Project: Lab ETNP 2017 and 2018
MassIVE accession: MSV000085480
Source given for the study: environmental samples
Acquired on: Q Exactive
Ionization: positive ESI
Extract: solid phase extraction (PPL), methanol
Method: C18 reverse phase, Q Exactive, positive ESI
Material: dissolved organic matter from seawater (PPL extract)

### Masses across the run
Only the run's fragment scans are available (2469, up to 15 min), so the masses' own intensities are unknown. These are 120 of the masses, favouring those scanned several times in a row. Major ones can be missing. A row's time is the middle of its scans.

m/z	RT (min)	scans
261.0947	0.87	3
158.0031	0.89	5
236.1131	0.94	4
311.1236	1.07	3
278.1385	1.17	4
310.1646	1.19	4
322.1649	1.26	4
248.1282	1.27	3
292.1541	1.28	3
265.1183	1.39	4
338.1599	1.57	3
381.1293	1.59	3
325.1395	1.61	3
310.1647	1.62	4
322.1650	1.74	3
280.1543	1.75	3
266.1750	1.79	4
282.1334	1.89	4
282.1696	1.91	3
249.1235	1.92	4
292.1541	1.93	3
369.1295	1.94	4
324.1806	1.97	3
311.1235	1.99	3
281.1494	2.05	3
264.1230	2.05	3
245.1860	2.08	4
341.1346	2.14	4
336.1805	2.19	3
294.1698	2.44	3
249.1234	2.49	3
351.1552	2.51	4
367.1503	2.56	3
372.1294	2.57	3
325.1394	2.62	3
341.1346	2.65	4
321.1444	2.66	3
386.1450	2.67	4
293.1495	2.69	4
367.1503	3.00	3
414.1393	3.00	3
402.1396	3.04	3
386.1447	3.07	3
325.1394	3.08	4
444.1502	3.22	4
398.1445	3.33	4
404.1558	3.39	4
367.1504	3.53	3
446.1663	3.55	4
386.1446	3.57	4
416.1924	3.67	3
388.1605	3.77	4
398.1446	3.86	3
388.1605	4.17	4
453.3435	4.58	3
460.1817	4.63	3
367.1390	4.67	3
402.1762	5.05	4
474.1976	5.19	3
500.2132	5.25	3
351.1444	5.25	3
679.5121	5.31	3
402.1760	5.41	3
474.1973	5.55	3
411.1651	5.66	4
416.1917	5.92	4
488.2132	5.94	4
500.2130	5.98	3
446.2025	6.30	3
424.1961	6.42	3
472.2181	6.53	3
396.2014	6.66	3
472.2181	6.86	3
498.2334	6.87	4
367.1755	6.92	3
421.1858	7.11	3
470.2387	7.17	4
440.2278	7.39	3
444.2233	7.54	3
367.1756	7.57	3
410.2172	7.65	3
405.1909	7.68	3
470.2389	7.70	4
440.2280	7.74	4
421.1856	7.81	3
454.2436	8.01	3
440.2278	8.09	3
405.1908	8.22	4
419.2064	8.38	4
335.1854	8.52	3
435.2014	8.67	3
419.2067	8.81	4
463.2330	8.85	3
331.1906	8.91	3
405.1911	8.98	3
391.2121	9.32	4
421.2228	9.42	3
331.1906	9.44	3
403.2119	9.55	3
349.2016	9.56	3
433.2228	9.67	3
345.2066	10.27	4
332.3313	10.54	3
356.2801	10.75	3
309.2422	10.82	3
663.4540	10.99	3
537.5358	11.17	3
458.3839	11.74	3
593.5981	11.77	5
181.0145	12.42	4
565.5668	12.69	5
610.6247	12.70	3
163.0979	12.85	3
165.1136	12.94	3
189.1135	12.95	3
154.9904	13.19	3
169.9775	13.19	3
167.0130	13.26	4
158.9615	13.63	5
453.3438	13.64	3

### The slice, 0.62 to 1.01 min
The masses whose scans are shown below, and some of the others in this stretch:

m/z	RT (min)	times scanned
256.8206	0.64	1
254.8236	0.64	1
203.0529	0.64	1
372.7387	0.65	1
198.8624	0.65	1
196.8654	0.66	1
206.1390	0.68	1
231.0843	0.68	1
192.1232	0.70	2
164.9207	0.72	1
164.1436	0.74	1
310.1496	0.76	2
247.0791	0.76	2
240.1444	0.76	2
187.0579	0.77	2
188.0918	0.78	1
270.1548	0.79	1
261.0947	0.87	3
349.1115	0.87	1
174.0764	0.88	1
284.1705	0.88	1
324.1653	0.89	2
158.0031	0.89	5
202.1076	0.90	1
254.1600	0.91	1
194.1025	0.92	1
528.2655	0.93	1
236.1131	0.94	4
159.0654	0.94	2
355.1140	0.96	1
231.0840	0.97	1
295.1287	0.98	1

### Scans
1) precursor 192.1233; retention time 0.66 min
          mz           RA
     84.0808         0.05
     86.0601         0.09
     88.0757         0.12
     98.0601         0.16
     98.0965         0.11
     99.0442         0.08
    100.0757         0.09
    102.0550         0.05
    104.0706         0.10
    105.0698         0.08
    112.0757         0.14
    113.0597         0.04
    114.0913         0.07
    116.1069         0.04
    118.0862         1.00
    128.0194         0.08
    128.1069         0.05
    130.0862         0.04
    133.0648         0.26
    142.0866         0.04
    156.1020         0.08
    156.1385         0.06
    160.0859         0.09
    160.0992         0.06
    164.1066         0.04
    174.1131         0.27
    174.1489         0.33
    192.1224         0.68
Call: Ion C8H18NO4+, likely [M+H]+ of C8H17NO4; structure open. Confidence 0.88.
Assigned peaks: 84.0808 C5H10N+; 86.0601 C4H8NO+; 88.0757 C4H10NO+; 98.0601 C5H8NO+; 98.0965 C6H12N+ loss of C2H6O4; 99.0442 C5H7O2+; 100.0757 C5H10NO+ loss of C3H8O3; 102.0550 C4H8NO2+ loss of C4H10O2; 104.0706 C4H10NO2+ loss of C4H8O2; 112.0757 C6H10NO+; 114.0913 C6H12NO+ loss of C2H6O3; 116.1069 C6H14NO+ loss of C2H4O3; 118.0862 C5H12NO2+ loss of C3H6O2; 128.1069 C7H14NO+ loss of CH2O2 + H2O; 142.0866 C7H12NO2+; 156.1020 C8H14NO2+ loss of 2 H2O; 174.1131 C8H16NO3+ loss of H2O; 192.1224 C8H18NO4+ precursor

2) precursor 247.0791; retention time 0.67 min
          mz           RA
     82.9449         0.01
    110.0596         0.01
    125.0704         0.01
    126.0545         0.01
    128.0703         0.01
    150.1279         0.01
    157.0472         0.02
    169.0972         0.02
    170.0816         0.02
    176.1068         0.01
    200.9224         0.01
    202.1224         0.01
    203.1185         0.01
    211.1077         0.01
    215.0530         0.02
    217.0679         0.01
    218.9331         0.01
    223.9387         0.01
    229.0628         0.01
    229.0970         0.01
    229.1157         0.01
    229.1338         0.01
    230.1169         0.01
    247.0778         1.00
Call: Best ion formula, uncertain: C8H16NaO7+. A better scan would help confirm this.

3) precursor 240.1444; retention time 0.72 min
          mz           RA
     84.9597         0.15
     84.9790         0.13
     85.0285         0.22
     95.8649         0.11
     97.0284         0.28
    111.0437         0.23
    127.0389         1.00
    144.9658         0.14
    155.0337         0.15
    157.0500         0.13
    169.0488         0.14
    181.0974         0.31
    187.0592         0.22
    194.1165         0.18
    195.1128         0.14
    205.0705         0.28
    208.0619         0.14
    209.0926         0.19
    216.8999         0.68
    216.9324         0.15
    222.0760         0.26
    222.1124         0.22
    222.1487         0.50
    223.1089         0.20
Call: Best ion formula, uncertain: C9H22NO6+. This ion alone may not settle the call.

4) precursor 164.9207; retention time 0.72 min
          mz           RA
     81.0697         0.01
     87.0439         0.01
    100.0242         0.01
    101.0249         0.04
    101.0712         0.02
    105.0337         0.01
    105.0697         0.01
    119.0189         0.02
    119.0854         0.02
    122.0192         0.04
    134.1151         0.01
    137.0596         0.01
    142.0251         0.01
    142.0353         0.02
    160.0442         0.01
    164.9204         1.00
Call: No confident match or formula.

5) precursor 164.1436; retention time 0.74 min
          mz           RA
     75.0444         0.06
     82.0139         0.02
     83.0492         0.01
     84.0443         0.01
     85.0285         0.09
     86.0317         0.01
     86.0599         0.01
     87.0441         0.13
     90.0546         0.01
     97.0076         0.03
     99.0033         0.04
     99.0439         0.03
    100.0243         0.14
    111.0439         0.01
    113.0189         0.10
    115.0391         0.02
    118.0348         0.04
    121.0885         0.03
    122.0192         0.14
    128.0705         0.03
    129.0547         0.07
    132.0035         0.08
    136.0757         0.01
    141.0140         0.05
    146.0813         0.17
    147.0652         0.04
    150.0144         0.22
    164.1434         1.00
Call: Best ion formula, uncertain: C11H18N+.

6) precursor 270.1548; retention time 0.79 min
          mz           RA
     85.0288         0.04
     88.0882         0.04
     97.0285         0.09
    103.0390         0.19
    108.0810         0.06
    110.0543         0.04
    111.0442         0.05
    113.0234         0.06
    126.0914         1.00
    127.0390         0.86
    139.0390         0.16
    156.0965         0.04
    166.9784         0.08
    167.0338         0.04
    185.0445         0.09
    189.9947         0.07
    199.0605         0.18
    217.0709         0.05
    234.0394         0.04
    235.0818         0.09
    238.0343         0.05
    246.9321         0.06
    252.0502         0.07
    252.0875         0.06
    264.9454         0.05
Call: Not annotated.

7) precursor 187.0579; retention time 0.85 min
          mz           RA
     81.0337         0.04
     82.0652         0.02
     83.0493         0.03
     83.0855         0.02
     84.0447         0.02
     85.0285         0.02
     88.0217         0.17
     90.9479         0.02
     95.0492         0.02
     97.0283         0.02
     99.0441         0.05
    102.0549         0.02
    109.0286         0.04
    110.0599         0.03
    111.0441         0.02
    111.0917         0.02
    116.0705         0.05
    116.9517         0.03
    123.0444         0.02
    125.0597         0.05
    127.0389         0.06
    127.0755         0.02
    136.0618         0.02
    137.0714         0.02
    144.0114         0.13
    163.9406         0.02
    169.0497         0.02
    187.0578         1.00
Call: Best ion formula, uncertain: C6H12NaO5+. A better scan would help confirm this.

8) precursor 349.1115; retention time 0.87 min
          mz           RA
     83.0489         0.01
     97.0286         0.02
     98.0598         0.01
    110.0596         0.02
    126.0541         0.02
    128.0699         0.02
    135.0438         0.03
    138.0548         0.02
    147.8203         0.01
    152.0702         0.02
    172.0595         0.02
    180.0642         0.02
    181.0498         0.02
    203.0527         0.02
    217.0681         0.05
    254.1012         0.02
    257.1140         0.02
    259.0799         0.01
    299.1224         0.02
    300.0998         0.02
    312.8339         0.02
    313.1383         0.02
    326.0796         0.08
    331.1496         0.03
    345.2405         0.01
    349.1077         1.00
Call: Neutral losses: C5H8O4 to 217.0681, C6H10O4 to 203.0527. Small ions: 97.0286 C5H5O2+.

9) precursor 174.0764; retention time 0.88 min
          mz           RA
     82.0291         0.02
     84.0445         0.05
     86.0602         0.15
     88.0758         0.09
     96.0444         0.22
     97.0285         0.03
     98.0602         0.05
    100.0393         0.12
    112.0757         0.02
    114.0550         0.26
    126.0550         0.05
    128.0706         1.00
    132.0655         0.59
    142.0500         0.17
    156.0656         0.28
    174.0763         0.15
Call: Ion C7H12NO4+, likely [M+H]+ of C7H11NO4; structure open. Confidence 1.00. Likely class: Carboxylic acids and derivatives.
Assigned peaks: 84.0445 C4H6NO+ loss of C3H6O3; 86.0602 C4H8NO+ loss of C3H4O3; 88.0758 C4H10NO+ loss of C3H2O3; 96.0444 C5H6NO+ loss of C2H6O3; 98.0602 C5H8NO+ loss of C2H4O3; 100.0393 C4H6NO2+ loss of C3H6O2; 114.0550 C5H8NO2+ loss of C2H4O2; 126.0550 C6H8NO2+ loss of CH4O2; 128.0706 C6H10NO2+ loss of CH2O2; 132.0655 C5H10NO3+ loss of C2H2O; 142.0500 C6H8NO3+ loss of CH4O; 156.0656 C7H10NO3+ loss of H2O; 174.0763 C7H12NO4+ precursor

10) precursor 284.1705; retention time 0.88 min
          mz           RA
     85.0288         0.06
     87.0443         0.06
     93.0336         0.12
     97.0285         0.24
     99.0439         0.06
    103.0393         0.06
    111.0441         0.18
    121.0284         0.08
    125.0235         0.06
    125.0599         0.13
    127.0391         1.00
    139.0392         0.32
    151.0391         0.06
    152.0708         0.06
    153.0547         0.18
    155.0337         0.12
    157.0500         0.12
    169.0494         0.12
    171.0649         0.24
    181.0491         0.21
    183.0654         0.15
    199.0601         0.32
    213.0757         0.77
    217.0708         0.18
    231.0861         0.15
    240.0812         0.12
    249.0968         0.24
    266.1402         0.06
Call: No confident match or formula.

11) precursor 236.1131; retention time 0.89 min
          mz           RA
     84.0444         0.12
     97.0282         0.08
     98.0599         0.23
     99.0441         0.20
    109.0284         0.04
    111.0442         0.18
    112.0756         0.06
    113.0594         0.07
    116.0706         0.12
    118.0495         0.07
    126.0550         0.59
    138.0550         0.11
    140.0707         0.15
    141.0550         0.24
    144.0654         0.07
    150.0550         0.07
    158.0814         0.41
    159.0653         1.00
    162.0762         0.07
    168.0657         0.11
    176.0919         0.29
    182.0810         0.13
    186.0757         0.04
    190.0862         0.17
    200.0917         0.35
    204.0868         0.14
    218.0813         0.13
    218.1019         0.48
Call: Ion C9H18NO6+, likely [M+H]+ of C9H17NO6; structure open. Confidence 0.86.
Assigned peaks: 84.0444 C4H6NO+; 97.0282 C5H5O2+; 98.0599 C5H8NO+; 99.0441 C5H7O2+; 111.0442 C6H7O2+; 112.0756 C6H10NO+; 113.0594 C6H9O2+; 116.0706 C5H10NO2+; 118.0495 C4H8NO3+; 126.0550 C6H8NO2+; 138.0550 C7H8NO2+; 140.0707 C7H10NO2+; 141.0550 C7H9O3+; 144.0654 C6H10NO3+ loss of C3H8O3; 150.0550 C8H8NO2+; 158.0814 C7H12NO3+ loss of C2H6O3; 159.0653 C7H11O4+ loss of C2H7NO2; 162.0762 C6H12NO4+ loss of C3H6O2; 168.0657 C8H10NO3+; 176.0919 C7H14NO4+ loss of C2H4O2; 182.0810 C9H12NO3+ loss of 3 H2O; 200.0917 C9H14NO4+ loss of 2 H2O; 204.0868 C8H14NO5+ loss of CH4O; 218.1019 C9H16NO5+ loss of H2O

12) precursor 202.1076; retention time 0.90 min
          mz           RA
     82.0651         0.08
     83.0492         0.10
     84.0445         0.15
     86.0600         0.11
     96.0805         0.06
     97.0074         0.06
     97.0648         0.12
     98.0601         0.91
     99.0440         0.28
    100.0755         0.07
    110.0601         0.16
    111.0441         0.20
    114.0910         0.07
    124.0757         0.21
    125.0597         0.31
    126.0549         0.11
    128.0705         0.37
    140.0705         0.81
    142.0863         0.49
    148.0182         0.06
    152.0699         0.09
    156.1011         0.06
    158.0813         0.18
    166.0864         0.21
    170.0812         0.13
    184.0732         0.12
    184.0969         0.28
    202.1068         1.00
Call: The ion is C9H16NO4+. Confidence 1.00.
Assigned peaks: 82.0651 C5H8N+; 83.0492 C5H7O+; 84.0445 C4H6NO+; 86.0600 C4H8NO+; 96.0805 C6H10N+; 97.0648 C6H9O+; 98.0601 C5H8NO+; 99.0440 C5H7O2+; 100.0755 C5H10NO+; 110.0601 C6H8NO+ loss of C3H8O3; 111.0441 C6H7O2+ loss of C3H9NO2; 114.0910 C6H12NO+ loss of C3H4O3; 124.0757 C7H10NO+ loss of C2H6O3; 125.0597 C7H9O2+ loss of C2H7NO2; 126.0549 C6H8NO2+ loss of C3H8O2; 128.0705 C6H10NO2+ loss of C3H6O2; 140.0705 C7H10NO2+ loss of C2H6O2; 142.0863 C7H12NO2+ loss of C2H4O2; 152.0699 C8H10NO2+; 156.1011 C8H14NO2+ loss of CH2O2; 158.0813 C7H12NO3+ loss of C2H4O; 166.0864 C9H12NO2+ loss of 2 H2O; 170.0812 C8H12NO3+ loss of CH4O; 184.0969 C9H14NO3+ loss of H2O; 202.1068 C9H16NO4+ precursor

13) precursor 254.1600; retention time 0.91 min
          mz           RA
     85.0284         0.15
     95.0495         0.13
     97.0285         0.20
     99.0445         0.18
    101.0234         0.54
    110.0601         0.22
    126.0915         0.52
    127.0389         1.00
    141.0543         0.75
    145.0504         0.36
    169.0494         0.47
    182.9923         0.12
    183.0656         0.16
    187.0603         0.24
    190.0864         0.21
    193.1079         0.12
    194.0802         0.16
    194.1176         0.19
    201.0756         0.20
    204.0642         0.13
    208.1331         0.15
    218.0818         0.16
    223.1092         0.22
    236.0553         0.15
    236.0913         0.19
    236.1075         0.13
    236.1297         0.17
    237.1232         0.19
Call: Best ion formula, uncertain: C10H24NO6+. Confidence 0.54.
Structure candidates for C10H20O6 [M+NH4]+, most likely first: Butyl-a-glucopyranoside, CCCCOC1OC(CO)C(O)C(O)C1O: 10%; 2-(hydroxymethyl)-6-(2-methylpropoxy)oxane-3,4,5-triol, CC(C)COC1OC(CO)C(O)C(O)C1O: 4%; something else: 86%
Assigned peaks: 85.0284 C4H5O2+; 95.0495 C6H7O+; 97.0285 C5H5O2+; 99.0445 C5H7O2+; 101.0234 C4H5O3+; 110.0601 C6H8NO+; 126.0915 C7H12NO+; 127.0389 C6H7O3+; 141.0543 C7H9O3+; 193.1079 C8H17O5+ loss of C2H7NO

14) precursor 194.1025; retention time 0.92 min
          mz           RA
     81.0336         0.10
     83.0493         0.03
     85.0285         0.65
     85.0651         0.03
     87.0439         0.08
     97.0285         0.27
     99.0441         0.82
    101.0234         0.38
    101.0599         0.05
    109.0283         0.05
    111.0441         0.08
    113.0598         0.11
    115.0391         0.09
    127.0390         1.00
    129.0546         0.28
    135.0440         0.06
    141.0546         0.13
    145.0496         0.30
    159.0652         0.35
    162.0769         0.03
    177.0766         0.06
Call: Ion C7H16NO5+, likely [M+NH4]+ of C7H12O5; structure open. Confidence 0.98.
Assigned peaks: 81.0336 C5H5O+; 85.0285 C4H5O2+; 87.0439 C4H7O2+; 97.0285 C5H5O2+; 99.0441 C5H7O2+; 101.0234 C4H5O3+; 101.0599 C5H9O2+ loss of C2H7NO3; 109.0283 C6H5O2+; 111.0441 C6H7O2+; 113.0598 C6H9O2+; 115.0391 C5H7O3+; 127.0390 C6H7O3+; 129.0546 C6H9O3+; 141.0546 C7H9O3+ loss of 2 H2O + NH3; 145.0496 C6H9O4+; 159.0652 C7H11O4+ loss of H2O + NH3; 177.0766 C7H13O5+ loss of NH3

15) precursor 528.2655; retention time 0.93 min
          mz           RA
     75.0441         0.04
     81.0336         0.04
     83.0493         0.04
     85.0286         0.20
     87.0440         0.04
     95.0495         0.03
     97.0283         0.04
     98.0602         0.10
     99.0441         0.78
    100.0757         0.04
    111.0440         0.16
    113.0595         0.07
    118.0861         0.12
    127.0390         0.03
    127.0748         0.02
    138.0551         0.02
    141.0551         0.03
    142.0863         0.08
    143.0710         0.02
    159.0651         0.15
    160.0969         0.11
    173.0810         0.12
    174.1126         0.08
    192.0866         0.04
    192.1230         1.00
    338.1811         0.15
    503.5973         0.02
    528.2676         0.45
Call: Ion C22H42NO13+, likely [M+H]+ of C22H41NO13; structure open. Confidence 0.94. Likely class: Organooxygen compounds.
Assigned peaks: 85.0286 C4H5O2+; 97.0283 C5H5O2+; 98.0602 C5H8NO+; 99.0441 C5H7O2+; 111.0440 C6H7O2+; 113.0595 C6H9O2+; 118.0861 C5H12NO2+; 142.0863 C7H12NO2+; 159.0651 C7H11O4+; 160.0969 C7H14NO3+; 173.0810 C8H13O4+; 174.1126 C8H16NO3+; 192.1230 C8H18NO4+; 338.1811 C14H28NO8+; 528.2676 C22H42NO13+ precursor

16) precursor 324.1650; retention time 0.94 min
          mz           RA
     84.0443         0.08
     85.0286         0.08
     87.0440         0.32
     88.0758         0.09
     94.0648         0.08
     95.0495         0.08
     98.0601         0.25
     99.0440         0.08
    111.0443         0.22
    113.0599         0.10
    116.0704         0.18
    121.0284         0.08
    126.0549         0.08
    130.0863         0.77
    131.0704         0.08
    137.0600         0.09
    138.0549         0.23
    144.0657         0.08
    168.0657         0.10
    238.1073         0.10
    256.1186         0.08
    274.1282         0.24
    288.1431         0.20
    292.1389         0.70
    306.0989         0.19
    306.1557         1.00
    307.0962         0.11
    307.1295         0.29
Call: The ion is C13H26NO8+. Confidence 1.00.
Assigned peaks: 84.0443 C4H6NO+; 85.0286 C4H5O2+; 87.0440 C4H7O2+; 88.0758 C4H10NO+; 94.0648 C6H8N+; 95.0495 C6H7O+; 98.0601 C5H8NO+; 99.0440 C5H7O2+; 111.0443 C6H7O2+; 113.0599 C6H9O2+; 116.0704 C5H10NO2+; 121.0284 C7H5O2+; 126.0549 C6H8NO2+; 130.0863 C6H12NO2+; 131.0704 C6H11O3+; 137.0600 C8H9O2+; 138.0549 C7H8NO2+; 144.0657 C6H10NO3+; 168.0657 C8H10NO3+; 238.1073 C12H16NO4+; 256.1186 C12H18NO5+; 274.1282 C12H20NO6+; 288.1431 C13H22NO6+ loss of 2 H2O; 292.1389 C12H22NO7+ loss of CH4O; 306.1557 C13H24NO7+ loss of H2O

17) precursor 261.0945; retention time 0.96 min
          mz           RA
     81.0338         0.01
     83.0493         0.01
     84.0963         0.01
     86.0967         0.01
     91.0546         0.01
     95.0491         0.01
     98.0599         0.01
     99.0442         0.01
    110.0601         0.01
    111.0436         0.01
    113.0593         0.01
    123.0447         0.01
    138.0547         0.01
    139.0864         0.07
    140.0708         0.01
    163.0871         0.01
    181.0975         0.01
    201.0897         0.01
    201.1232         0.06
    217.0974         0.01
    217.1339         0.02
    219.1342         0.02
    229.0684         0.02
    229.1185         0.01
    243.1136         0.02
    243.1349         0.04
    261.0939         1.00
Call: Neutral losses: CH4O to 229.0684. Small ions: 140.0708 C7H10NO2+, 123.0447 C7H7O2+, 110.0601 C6H8NO+, 99.0442 C5H7O2+, 95.0491 C6H7O+, 91.0546 C7H7+, 86.0967 C5H12N+, 83.0493 C5H7O+, 81.0338 C5H5O+.

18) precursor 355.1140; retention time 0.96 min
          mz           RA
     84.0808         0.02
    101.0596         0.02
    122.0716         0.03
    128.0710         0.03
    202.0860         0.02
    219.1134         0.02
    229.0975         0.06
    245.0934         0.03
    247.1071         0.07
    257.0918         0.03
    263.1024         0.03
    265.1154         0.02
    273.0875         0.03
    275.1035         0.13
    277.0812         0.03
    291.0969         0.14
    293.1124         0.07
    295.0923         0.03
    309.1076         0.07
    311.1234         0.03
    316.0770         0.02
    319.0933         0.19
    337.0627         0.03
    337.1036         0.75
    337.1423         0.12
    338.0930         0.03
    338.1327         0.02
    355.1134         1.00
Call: Ion C15H19N2O8+, likely [M+H]+ of C15H18N2O8; structure open. Confidence 0.87.
Structure candidates for C15H18N2O8 [M+H]+, most likely first: O=C(O)CCCC(NC=CC1=CC(C(=O)O)=NC(C(=O)O)C1)C(=O)O (in silico): 8%; Nc1c(CC(=O)O)c(N)c(CC(=O)O)c(CC(=O)O)c1CCC(=O)O: 4%; Nc1c(CCC(=O)O)c(CC(=O)O)c(N)c(CC(=O)O)c1CC(=O)O: 3%; something else: 85%
Assigned peaks: 229.0975 C13H13N2O2+; 245.0934 C13H13N2O3+; 247.1071 C13H15N2O3+; 257.0918 C14H13N2O3+; 263.1024 C13H15N2O4+ loss of C2H4O4; 273.0875 C14H13N2O4+; 275.1035 C14H15N2O4+ loss of CH4O4; 291.0969 C14H15N2O5+ loss of CH2O2 + H2O; 293.1124 C14H17N2O5+ loss of CH2O3; 309.1076 C14H17N2O6+ loss of CH2O2; 311.1234 C14H19N2O6+ loss of CO2; 319.0933 C15H15N2O6+ loss of 2 H2O; 337.1036 C15H17N2O7+ loss of H2O; 355.1134 C15H19N2O8+ precursor

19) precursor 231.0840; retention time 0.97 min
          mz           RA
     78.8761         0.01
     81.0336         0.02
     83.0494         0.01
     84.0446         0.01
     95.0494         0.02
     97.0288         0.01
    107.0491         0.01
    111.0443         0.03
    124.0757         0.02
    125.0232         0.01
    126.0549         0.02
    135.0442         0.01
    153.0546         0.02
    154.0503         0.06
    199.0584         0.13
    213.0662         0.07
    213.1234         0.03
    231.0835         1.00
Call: Ion C8H16NaO6+, likely [M+Na]+ of C8H16O6; structure open. Confidence 0.88.
Assigned peaks: 81.0336 C5H5O+; 83.0494 C5H7O+; 95.0494 C6H7O+; 97.0288 C5H5O2+; 107.0491 C7H7O+; 111.0443 C6H7O2+; 125.0232 C6H5O3+; 135.0442 C8H7O2+; 153.0546 C8H9O3+; 199.0584 C7H12NaO5+ loss of CH4O; 231.0835 C8H16NaO6+ precursor

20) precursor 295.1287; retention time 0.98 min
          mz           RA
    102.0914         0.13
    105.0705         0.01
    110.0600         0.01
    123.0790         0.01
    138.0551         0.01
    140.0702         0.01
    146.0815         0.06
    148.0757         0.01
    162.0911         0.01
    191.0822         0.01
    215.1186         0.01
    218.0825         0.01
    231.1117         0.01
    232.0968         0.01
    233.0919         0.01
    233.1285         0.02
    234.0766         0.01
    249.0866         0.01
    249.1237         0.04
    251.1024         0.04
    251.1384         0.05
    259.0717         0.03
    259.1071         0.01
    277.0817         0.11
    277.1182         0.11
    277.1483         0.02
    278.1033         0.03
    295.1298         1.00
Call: The ion is C14H19N2O5+. Confidence 0.99.
Assigned peaks: 102.0914 C5H12NO+; 105.0705 C8H9+; 110.0600 C6H8NO+; 138.0551 C7H8NO2+; 140.0702 C7H10NO2+; 146.0815 C6H12NO3+; 148.0757 C9H10NO+; 162.0911 C10H12NO+; 191.0822 C10H11N2O2+; 215.1186 C13H15N2O+ loss of CH4O4; 232.0968 C13H14NO3+ loss of CH5NO2; 233.0919 C12H13N2O3+ loss of C2H6O2; 233.1285 C13H17N2O2+ loss of CH2O3; 234.0766 C12H12NO4+ loss of C2H7NO; 249.0866 C12H13N2O4+ loss of C2H6O; 249.1237 C13H17N2O3+ loss of CH2O2; 251.1024 C12H15N2O4+ loss of C2H4O; 251.1384 C13H19N2O3+ loss of CO2; 259.1071 C14H15N2O3+ loss of 2 H2O; 277.1182 C14H17N2O4+ loss of H2O; 278.1033 C14H16NO5+ loss of NH3; 295.1298 C14H19N2O5+ precursor

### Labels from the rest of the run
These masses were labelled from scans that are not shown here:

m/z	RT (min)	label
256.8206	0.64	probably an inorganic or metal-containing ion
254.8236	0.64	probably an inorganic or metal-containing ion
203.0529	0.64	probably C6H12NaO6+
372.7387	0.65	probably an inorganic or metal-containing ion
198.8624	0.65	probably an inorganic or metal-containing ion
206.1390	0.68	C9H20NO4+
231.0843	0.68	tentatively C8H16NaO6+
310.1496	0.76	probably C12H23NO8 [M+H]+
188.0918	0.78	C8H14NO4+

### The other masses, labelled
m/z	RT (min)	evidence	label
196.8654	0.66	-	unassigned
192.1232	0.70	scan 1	probably C8H17NO4 [M+H]+
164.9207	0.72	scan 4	unassigned
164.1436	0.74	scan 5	tentatively C11H18N+
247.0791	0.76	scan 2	tentatively C8H16NaO7+
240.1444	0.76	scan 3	tentatively C9H22NO6+
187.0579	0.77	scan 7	tentatively C6H12NaO5+
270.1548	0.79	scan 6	unassigned
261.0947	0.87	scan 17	unassigned
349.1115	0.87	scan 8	unassigned
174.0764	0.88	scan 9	probably C7H11NO4 [M+H]+
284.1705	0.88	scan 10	unassigned
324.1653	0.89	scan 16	C13H26NO8+
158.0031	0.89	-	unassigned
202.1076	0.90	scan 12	C9H16NO4+
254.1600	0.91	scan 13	tentatively C10H24NO6+
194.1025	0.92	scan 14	probably C7H12O5 [M+NH4]+
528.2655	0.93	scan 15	probably C22H41NO13 [M+H]+
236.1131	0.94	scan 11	probably C9H17NO6 [M+H]+
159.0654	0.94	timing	probably [M+H-H2O]+ of the molecule that gives 194.1025 (C7H12O5)
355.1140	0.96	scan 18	probably C15H18N2O8 [M+H]+
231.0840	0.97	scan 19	probably C8H16O6 [M+Na]+
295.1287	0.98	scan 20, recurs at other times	C14H19N2O5+ (perhaps background, or a peak's tail)

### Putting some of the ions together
- At 0.92 min, 2 masses probably come from one molecule, C7H12O5: 194.1025 [M+NH4]+ and 159.0654 [M+H-H2O]+.